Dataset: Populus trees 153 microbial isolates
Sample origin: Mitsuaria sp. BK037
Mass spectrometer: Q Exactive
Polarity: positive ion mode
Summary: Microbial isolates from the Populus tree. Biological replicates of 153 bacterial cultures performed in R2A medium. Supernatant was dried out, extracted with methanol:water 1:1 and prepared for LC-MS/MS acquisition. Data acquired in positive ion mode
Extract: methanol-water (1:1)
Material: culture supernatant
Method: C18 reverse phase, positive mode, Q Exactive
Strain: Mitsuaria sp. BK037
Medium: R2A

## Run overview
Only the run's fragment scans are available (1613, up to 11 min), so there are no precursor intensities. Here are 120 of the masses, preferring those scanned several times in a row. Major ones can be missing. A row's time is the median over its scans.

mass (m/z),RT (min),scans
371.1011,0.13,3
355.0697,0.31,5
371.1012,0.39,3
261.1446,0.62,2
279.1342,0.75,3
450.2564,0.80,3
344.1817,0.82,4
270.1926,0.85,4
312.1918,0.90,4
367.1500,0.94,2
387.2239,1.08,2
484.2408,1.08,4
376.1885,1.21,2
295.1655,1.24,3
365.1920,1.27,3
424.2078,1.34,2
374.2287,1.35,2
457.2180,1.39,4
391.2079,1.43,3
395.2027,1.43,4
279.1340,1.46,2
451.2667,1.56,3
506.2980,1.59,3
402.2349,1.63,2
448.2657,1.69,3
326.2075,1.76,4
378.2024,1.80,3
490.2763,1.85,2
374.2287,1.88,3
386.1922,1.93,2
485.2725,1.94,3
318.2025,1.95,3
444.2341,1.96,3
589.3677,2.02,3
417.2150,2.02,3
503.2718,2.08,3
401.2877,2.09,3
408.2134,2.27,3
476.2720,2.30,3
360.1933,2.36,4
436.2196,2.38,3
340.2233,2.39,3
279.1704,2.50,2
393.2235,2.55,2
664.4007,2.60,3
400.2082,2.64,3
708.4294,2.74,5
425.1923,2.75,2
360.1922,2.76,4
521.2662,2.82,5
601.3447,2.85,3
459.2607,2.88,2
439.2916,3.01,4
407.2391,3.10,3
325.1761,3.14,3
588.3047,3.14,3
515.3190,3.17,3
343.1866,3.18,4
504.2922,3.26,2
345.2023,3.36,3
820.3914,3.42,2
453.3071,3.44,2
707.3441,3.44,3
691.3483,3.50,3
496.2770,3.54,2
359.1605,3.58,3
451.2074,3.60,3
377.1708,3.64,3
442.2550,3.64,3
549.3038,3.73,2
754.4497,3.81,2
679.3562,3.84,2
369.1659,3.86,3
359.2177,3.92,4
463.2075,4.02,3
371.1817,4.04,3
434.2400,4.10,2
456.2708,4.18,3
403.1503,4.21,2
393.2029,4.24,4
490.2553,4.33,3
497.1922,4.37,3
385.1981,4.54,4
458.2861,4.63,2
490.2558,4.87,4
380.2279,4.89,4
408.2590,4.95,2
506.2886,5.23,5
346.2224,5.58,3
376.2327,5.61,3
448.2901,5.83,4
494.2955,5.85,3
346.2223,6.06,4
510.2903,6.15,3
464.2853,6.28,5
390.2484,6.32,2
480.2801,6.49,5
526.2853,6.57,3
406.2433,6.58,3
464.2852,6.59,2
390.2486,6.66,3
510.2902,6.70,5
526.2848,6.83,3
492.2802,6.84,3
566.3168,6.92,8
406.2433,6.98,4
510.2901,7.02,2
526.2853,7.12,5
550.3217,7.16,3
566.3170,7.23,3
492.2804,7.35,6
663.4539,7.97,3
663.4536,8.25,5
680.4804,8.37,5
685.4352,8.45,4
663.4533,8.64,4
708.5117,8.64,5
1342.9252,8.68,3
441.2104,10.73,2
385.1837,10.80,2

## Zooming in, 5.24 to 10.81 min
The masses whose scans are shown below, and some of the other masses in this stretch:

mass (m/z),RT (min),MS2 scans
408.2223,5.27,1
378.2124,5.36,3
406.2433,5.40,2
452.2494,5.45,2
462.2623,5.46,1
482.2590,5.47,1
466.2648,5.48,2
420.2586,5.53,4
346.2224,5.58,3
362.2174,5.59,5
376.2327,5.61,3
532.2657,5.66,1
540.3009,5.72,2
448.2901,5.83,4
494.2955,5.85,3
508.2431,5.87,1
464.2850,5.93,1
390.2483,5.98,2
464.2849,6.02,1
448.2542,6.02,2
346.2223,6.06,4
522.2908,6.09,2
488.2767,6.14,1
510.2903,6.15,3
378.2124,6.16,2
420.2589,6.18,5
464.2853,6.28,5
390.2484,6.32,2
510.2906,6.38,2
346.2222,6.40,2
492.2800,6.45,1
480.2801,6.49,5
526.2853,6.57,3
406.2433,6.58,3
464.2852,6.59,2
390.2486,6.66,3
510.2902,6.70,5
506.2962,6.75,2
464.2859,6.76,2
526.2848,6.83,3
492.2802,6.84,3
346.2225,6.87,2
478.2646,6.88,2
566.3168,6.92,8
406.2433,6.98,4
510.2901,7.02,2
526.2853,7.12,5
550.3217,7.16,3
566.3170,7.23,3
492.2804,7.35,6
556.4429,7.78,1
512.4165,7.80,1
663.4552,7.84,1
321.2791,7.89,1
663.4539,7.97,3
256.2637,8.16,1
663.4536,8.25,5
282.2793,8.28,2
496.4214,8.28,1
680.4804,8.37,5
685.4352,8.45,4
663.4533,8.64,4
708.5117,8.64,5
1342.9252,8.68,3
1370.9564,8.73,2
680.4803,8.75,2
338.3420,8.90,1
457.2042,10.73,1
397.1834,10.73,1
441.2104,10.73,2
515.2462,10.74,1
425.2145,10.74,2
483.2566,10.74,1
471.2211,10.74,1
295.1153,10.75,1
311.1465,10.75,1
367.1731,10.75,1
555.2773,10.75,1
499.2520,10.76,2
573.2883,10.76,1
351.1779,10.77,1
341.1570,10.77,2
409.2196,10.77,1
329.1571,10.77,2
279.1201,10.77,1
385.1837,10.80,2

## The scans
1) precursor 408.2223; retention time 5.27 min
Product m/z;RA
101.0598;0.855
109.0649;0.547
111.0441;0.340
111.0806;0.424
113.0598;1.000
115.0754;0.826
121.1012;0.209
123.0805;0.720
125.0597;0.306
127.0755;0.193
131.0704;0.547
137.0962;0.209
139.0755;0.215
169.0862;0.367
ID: Peaks explained: 113.0598 C6H9O2+, 101.0598 C5H9O2+. Likely formula C18H30O9 ([M+NH4]+, ion C18H34NO9+). Estimated probability 0.76.

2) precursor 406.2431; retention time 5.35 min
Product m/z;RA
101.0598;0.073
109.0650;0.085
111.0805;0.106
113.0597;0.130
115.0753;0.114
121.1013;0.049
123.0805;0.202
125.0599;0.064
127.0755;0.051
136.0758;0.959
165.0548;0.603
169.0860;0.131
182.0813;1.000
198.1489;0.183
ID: Tentative composition C19H36NO8+. A better scan would help confirm this. Estimated probability 0.89.

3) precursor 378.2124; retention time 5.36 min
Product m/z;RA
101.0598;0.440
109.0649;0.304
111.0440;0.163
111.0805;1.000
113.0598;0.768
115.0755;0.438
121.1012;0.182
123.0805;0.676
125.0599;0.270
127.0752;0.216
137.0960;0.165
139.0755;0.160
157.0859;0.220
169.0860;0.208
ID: Assigned ions: 113.0598 C6H9O2+, 111.0805 C7H11O+. Tentative composition C17H32NO8+. Estimated probability 0.58.

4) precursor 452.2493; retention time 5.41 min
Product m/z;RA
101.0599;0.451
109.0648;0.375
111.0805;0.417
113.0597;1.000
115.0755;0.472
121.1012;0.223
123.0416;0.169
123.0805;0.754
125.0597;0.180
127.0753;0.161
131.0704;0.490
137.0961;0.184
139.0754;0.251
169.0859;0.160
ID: Assigned ions: 131.0704 C6H11O3+, 123.0805 C8H11O+, 115.0755 C6H11O2+, 113.0597 C6H9O2+. Tentative composition C20H38NO10+. Estimated probability 0.55.

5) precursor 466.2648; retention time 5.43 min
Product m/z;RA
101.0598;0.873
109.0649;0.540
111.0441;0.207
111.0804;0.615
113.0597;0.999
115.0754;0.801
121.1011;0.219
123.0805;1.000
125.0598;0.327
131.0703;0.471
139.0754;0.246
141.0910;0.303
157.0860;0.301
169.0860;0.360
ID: Peaks explained: 123.0805 C8H11O+, 115.0754 C6H11O2+, 113.0597 C6H9O2+, 111.0804 C7H11O+, 109.0649 C7H9O+, 101.0598 C5H9O2+. Likely formula C21H36O10 ([M+NH4]+, ion C21H40NO10+). Estimated probability 0.90.

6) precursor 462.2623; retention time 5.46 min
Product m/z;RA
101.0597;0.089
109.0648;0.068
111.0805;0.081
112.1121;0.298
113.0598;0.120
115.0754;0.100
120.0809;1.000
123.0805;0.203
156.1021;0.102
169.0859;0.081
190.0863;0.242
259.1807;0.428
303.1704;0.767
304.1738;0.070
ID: Fragments: 303.1704 C17H23N2O3+, 259.1807 C16H23N2O+, 190.0863 C11H12NO2+, 112.1121 C7H14N+. Likely formula C24H35N3O6 ([M+H]+, ion C24H36N3O6+). Estimated probability 0.85.

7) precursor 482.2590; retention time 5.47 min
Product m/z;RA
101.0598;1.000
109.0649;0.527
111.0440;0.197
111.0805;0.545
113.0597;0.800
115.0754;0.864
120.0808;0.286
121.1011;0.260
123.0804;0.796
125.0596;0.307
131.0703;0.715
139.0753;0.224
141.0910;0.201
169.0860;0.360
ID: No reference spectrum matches. Formula candidates: C21H40NO11+, score 0.81. The first would be C21H36O11 as [M+NH4]+. Low-mass fragments fit 131.0703 C6H11O3+, 123.0804 C8H11O+, 115.0754 C6H11O2+, 113.0597 C6H9O2+, 101.0598 C5H9O2+.

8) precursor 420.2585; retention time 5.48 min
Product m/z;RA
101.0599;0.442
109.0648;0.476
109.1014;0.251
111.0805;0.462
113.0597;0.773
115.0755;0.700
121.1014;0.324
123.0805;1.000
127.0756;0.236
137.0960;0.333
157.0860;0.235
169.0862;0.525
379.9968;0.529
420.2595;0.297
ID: Likely formula C20H34O8 ([M+NH4]+, ion C20H38NO8+). Estimated probability 0.88.

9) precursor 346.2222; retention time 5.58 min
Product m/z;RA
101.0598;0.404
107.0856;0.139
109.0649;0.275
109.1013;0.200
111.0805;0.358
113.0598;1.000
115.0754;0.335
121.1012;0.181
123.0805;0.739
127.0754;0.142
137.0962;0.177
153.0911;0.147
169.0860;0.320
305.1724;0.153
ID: Tentative composition C17H32NO6+. This spectrum alone may not be enough to confirm it. Estimated probability 0.61.

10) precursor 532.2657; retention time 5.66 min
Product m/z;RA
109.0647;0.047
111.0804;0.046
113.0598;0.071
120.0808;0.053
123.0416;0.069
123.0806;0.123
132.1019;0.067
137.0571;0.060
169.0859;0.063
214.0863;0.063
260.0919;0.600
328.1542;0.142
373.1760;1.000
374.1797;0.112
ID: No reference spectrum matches. No confident formula. Low-mass fragments fit 132.1019 C6H14NO2+, 123.0806 C8H11O+, 113.0598 C6H9O2+.

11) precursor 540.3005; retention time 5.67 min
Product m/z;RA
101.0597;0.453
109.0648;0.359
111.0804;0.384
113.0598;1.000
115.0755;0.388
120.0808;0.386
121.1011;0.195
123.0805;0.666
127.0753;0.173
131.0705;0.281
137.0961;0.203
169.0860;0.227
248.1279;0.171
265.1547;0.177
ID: Tentative composition C24H46NO12+. Estimated probability 0.88.

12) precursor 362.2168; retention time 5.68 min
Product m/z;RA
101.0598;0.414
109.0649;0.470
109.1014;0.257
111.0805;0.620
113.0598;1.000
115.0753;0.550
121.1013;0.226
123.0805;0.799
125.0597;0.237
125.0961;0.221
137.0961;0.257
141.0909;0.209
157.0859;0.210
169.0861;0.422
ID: Likely formula C17H28O7 ([M+NH4]+, ion C17H32NO7+). Estimated probability 0.75.

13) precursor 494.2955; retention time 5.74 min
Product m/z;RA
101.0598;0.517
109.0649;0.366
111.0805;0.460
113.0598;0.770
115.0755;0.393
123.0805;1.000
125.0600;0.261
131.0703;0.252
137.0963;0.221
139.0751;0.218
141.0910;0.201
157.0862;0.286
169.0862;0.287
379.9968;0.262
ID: Peaks explained: 123.0805 C8H11O+, 113.0598 C6H9O2+, 101.0598 C5H9O2+. Likely formula C23H40O10 ([M+NH4]+, ion C23H44NO10+). Estimated probability 0.86.

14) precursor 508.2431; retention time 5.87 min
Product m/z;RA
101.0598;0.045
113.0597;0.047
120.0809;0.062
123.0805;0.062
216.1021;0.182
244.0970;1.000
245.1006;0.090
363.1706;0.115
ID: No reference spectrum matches. No confident formula. Low-mass fragments fit 123.0805 C8H11O+.

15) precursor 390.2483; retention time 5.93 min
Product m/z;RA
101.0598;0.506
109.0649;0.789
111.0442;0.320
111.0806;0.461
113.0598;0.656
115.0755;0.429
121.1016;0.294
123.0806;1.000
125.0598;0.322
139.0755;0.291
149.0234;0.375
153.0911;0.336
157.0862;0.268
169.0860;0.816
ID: Likely formula C19H32O7 ([M+NH4]+, ion C19H36NO7+). Estimated probability 0.80.

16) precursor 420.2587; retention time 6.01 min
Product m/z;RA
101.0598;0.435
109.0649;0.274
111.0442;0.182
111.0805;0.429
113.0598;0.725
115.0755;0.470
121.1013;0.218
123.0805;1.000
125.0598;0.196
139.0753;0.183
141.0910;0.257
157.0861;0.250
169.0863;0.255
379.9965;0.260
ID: Likely formula C20H34O8 ([M+NH4]+, ion C20H38NO8+). Estimated probability 0.88.

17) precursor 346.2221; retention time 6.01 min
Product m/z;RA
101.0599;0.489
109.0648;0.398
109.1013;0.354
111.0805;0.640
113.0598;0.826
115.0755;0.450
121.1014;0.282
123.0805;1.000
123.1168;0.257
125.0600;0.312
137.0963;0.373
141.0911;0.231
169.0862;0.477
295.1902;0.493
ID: Tentative composition C17H32NO6+. This spectrum alone may not be enough to confirm it. Estimated probability 0.68.

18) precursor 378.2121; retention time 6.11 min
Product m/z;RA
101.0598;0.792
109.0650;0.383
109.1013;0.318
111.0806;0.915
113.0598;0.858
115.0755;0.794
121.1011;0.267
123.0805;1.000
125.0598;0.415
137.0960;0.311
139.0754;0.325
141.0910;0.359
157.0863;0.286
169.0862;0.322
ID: Fragment formulas: 123.0805 C8H11O+, 115.0755 C6H11O2+, 113.0598 C6H9O2+, 111.0806 C7H11O+. Tentative composition C17H32NO8+. Estimated probability 0.58.

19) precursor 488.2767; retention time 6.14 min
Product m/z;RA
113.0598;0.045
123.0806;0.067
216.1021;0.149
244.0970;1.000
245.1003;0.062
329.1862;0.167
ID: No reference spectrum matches. Formula candidates: C22H44NNaO7P+, score 0.22. Low-mass fragments fit 123.0806 C8H11O+.

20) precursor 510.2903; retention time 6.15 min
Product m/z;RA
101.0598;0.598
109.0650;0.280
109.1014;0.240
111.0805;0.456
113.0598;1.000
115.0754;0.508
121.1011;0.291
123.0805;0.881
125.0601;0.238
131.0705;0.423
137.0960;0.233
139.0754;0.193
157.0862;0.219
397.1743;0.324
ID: Tentative composition C23H44NO11+. This ion alone may not settle the call. Estimated probability 0.54.

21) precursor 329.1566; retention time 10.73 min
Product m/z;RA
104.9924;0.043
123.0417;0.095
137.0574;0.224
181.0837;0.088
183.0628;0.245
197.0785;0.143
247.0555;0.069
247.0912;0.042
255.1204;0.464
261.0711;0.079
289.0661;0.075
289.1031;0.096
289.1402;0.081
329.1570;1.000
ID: Assigned ions: 255.1204 C11H20NaO5+, 183.0628 C7H12NaO4+, 137.0574 C6H10NaO2+. Likely formula C14H26O7 ([M+Na]+, ion C14H26NaO7+). Estimated probability 0.76.

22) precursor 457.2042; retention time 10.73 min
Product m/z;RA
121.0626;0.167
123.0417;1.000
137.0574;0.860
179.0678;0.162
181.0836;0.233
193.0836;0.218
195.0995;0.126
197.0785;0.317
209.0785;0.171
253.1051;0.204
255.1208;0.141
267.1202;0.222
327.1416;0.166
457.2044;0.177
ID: Likely formula C20H34O10 ([M+Na]+, ion C20H34NaO10+). Estimated probability 0.85.

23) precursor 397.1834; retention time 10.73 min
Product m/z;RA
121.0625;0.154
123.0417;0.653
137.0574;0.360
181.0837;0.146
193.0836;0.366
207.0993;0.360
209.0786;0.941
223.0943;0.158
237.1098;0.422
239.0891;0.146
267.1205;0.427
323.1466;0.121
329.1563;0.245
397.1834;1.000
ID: Likely formula C18H30O8 ([M+Na]+, ion C18H30NaO8+). Estimated probability 0.88.

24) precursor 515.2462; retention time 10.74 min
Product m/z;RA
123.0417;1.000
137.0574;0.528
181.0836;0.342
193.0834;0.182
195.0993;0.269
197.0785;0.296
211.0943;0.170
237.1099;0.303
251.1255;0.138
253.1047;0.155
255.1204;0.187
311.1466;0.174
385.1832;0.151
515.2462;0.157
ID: Likely formula C23H40O11 ([M+Na]+, ion C23H40NaO11+). A better scan would help confirm this. Estimated probability 0.70.

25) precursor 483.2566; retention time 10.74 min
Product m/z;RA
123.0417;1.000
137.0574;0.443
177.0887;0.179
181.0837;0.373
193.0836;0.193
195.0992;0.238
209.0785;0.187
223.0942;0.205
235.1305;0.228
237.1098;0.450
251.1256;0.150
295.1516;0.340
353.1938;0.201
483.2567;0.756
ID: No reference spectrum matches. Formula candidates: C23H40NaO9+, score 0.27.

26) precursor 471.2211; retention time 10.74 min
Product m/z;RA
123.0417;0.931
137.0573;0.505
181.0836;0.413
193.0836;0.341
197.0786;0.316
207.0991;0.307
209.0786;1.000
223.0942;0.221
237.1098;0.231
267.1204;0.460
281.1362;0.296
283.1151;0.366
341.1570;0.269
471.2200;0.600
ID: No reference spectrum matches. Formula candidates: C21H36NaO10+, score 0.23.

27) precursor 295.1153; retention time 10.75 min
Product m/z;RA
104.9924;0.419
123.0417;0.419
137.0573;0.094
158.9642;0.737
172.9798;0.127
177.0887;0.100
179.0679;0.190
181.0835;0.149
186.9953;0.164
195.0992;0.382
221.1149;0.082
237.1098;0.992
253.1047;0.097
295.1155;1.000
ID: Tentative composition C13H20NaO6+. Estimated probability 0.81.

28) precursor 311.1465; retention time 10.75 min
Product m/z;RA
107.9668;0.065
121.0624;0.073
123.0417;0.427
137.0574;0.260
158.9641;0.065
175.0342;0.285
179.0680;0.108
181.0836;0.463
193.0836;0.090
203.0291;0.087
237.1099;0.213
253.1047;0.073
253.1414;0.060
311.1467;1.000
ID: Likely formula C14H24O6 ([M+Na]+, ion C14H24NaO6+). Estimated probability 0.83.

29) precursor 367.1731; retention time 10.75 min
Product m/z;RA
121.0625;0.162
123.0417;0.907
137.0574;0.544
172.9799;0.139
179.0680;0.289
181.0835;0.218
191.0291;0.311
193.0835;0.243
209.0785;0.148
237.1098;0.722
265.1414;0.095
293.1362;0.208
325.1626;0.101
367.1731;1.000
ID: Likely formula C17H28O7 ([M+Na]+, ion C17H28NaO7+). Estimated probability 0.83.

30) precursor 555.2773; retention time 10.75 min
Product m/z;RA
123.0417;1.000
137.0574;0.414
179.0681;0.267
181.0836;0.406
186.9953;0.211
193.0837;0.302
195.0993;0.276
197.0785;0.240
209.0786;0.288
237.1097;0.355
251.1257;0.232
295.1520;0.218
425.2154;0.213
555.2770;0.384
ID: Likely formula C26H44O11 ([M+Na]+, ion C26H44NaO11+). Estimated probability 0.84.

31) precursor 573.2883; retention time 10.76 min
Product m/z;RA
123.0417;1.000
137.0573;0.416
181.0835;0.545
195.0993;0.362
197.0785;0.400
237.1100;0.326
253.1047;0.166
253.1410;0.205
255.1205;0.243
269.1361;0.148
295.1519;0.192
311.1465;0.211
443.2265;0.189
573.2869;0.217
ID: Tentative composition C26H46NaO12+. This ion alone may not settle the call. Estimated probability 0.81.

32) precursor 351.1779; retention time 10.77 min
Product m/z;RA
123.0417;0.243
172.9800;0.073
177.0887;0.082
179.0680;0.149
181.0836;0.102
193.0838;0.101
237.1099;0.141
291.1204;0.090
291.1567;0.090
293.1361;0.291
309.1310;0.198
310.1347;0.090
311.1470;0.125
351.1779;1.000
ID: Fragments: 309.1310 C14H22NaO6+, 293.1361 C14H22NaO5+, 123.0417 C5H8NaO2+. Likely formula C17H28O6 ([M+Na]+, ion C17H28NaO6+). Estimated probability 0.89.

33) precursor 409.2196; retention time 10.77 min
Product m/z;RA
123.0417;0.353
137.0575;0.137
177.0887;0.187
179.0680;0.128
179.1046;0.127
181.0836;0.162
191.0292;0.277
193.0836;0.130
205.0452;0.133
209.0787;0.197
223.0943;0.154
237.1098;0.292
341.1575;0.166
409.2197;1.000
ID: Likely formula C20H34O7 ([M+Na]+, ion C20H34NaO7+). A better scan would help confirm this. Estimated probability 0.81.

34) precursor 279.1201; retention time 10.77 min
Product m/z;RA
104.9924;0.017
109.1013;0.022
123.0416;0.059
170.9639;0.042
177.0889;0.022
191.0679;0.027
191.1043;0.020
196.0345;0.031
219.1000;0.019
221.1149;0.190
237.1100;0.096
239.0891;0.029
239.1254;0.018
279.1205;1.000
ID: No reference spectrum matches. Formula candidates: C13H20NaO5+, score 0.31. Neutral losses: C2H2O to 237.1100. Low-mass fragments fit 109.1013 C8H13+.

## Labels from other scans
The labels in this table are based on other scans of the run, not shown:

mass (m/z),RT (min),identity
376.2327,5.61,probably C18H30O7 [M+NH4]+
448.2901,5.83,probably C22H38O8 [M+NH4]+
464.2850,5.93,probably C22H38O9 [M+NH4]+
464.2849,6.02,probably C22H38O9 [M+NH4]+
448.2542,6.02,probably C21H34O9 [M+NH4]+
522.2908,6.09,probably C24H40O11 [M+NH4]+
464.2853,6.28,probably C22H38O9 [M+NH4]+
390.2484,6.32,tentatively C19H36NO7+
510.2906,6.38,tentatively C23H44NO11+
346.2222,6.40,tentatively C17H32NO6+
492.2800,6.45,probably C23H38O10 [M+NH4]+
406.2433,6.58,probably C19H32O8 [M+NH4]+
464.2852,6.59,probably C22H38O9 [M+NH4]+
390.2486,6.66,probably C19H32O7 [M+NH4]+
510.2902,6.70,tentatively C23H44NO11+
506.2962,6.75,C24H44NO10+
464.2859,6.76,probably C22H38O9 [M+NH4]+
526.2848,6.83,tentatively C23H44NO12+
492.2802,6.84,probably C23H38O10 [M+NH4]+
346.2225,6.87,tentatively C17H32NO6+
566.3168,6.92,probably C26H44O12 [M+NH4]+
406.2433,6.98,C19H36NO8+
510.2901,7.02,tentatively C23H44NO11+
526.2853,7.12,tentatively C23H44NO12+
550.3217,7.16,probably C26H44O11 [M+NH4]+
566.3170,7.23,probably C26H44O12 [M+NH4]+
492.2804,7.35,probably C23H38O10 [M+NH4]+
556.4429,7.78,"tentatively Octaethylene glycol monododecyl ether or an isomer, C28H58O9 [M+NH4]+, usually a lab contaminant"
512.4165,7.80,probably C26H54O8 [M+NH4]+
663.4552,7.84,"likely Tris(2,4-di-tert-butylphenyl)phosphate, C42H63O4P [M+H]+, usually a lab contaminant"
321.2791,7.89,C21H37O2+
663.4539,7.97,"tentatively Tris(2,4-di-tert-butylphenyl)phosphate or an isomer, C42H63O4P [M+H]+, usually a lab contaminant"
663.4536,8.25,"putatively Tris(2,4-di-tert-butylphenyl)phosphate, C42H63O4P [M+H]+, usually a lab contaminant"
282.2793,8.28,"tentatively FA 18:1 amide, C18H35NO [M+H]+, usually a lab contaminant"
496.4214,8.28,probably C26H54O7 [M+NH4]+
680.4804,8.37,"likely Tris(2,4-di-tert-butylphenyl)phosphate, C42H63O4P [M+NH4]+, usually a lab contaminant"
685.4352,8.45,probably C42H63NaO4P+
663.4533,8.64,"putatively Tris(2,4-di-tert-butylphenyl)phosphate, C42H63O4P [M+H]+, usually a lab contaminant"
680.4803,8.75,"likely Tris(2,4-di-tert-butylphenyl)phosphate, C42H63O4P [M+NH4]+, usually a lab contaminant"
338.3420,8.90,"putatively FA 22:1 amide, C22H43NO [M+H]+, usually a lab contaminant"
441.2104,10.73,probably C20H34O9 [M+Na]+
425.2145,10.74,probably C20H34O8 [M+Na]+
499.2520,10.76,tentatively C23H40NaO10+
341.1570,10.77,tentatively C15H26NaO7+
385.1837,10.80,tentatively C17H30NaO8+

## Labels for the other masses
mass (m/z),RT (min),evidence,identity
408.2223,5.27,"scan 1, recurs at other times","probably C18H30O9 [M+NH4]+ (perhaps background, or a peak's tail)"
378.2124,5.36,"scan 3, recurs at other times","tentatively C17H32NO8+ (perhaps background, or a peak's tail)"
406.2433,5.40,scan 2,tentatively C19H36NO8+
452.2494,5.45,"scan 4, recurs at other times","tentatively C20H38NO10+ (perhaps background, or a peak's tail)"
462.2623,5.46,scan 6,probably C24H35N3O6 [M+H]+
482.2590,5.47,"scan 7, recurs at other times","no label (perhaps background, or a peak's tail)"
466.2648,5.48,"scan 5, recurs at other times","probably C21H36O10 [M+NH4]+ (perhaps background, or a peak's tail)"
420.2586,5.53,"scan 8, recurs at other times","probably C20H34O8 [M+NH4]+ (perhaps background, or a peak's tail)"
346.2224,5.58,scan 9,tentatively C17H32NO6+
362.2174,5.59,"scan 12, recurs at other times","probably C17H28O7 [M+NH4]+ (perhaps background, or a peak's tail)"
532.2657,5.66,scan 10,no label
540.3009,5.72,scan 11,tentatively C24H46NO12+
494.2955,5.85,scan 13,probably C23H40O10 [M+NH4]+
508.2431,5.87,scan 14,no label
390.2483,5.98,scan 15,probably C19H32O7 [M+NH4]+
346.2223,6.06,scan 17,tentatively C17H32NO6+
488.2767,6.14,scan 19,no label
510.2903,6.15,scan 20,tentatively C23H44NO11+
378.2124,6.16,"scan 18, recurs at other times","tentatively C17H32NO8+ (perhaps background, or a peak's tail)"
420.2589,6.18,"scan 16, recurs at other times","probably C20H34O8 [M+NH4]+ (perhaps background, or a peak's tail)"
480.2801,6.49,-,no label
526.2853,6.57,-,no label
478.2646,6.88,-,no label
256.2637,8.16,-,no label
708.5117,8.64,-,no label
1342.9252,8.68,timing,"probably [2M+NH4]+ of the molecule that gives 663.4533 (putatively Tris(2,4-di-tert-butylphenyl)phosphate), usually a lab contaminant"
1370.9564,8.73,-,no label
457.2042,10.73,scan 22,probably C20H34O10 [M+Na]+
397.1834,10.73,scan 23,probably C18H30O8 [M+Na]+
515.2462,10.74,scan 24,probably C23H40O11 [M+Na]+
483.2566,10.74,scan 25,no label
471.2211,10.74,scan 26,no label
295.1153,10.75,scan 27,tentatively C13H20NaO6+
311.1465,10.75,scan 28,probably C14H24O6 [M+Na]+
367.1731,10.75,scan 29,probably C17H28O7 [M+Na]+
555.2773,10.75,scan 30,probably C26H44O11 [M+Na]+
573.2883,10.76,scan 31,tentatively C26H46NaO12+
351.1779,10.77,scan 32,probably C17H28O6 [M+Na]+
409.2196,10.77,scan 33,probably C20H34O7 [M+Na]+
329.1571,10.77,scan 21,probably C14H26O7 [M+Na]+
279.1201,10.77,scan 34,no label

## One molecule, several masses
- At 8.64 min, 2 masses probably come from one molecule, putatively Tris(2,4-di-tert-butylphenyl)phosphate (C42H63O4P), usually a lab contaminant: 663.4533 [M+H]+ and 1342.9252 [2M+NH4]+.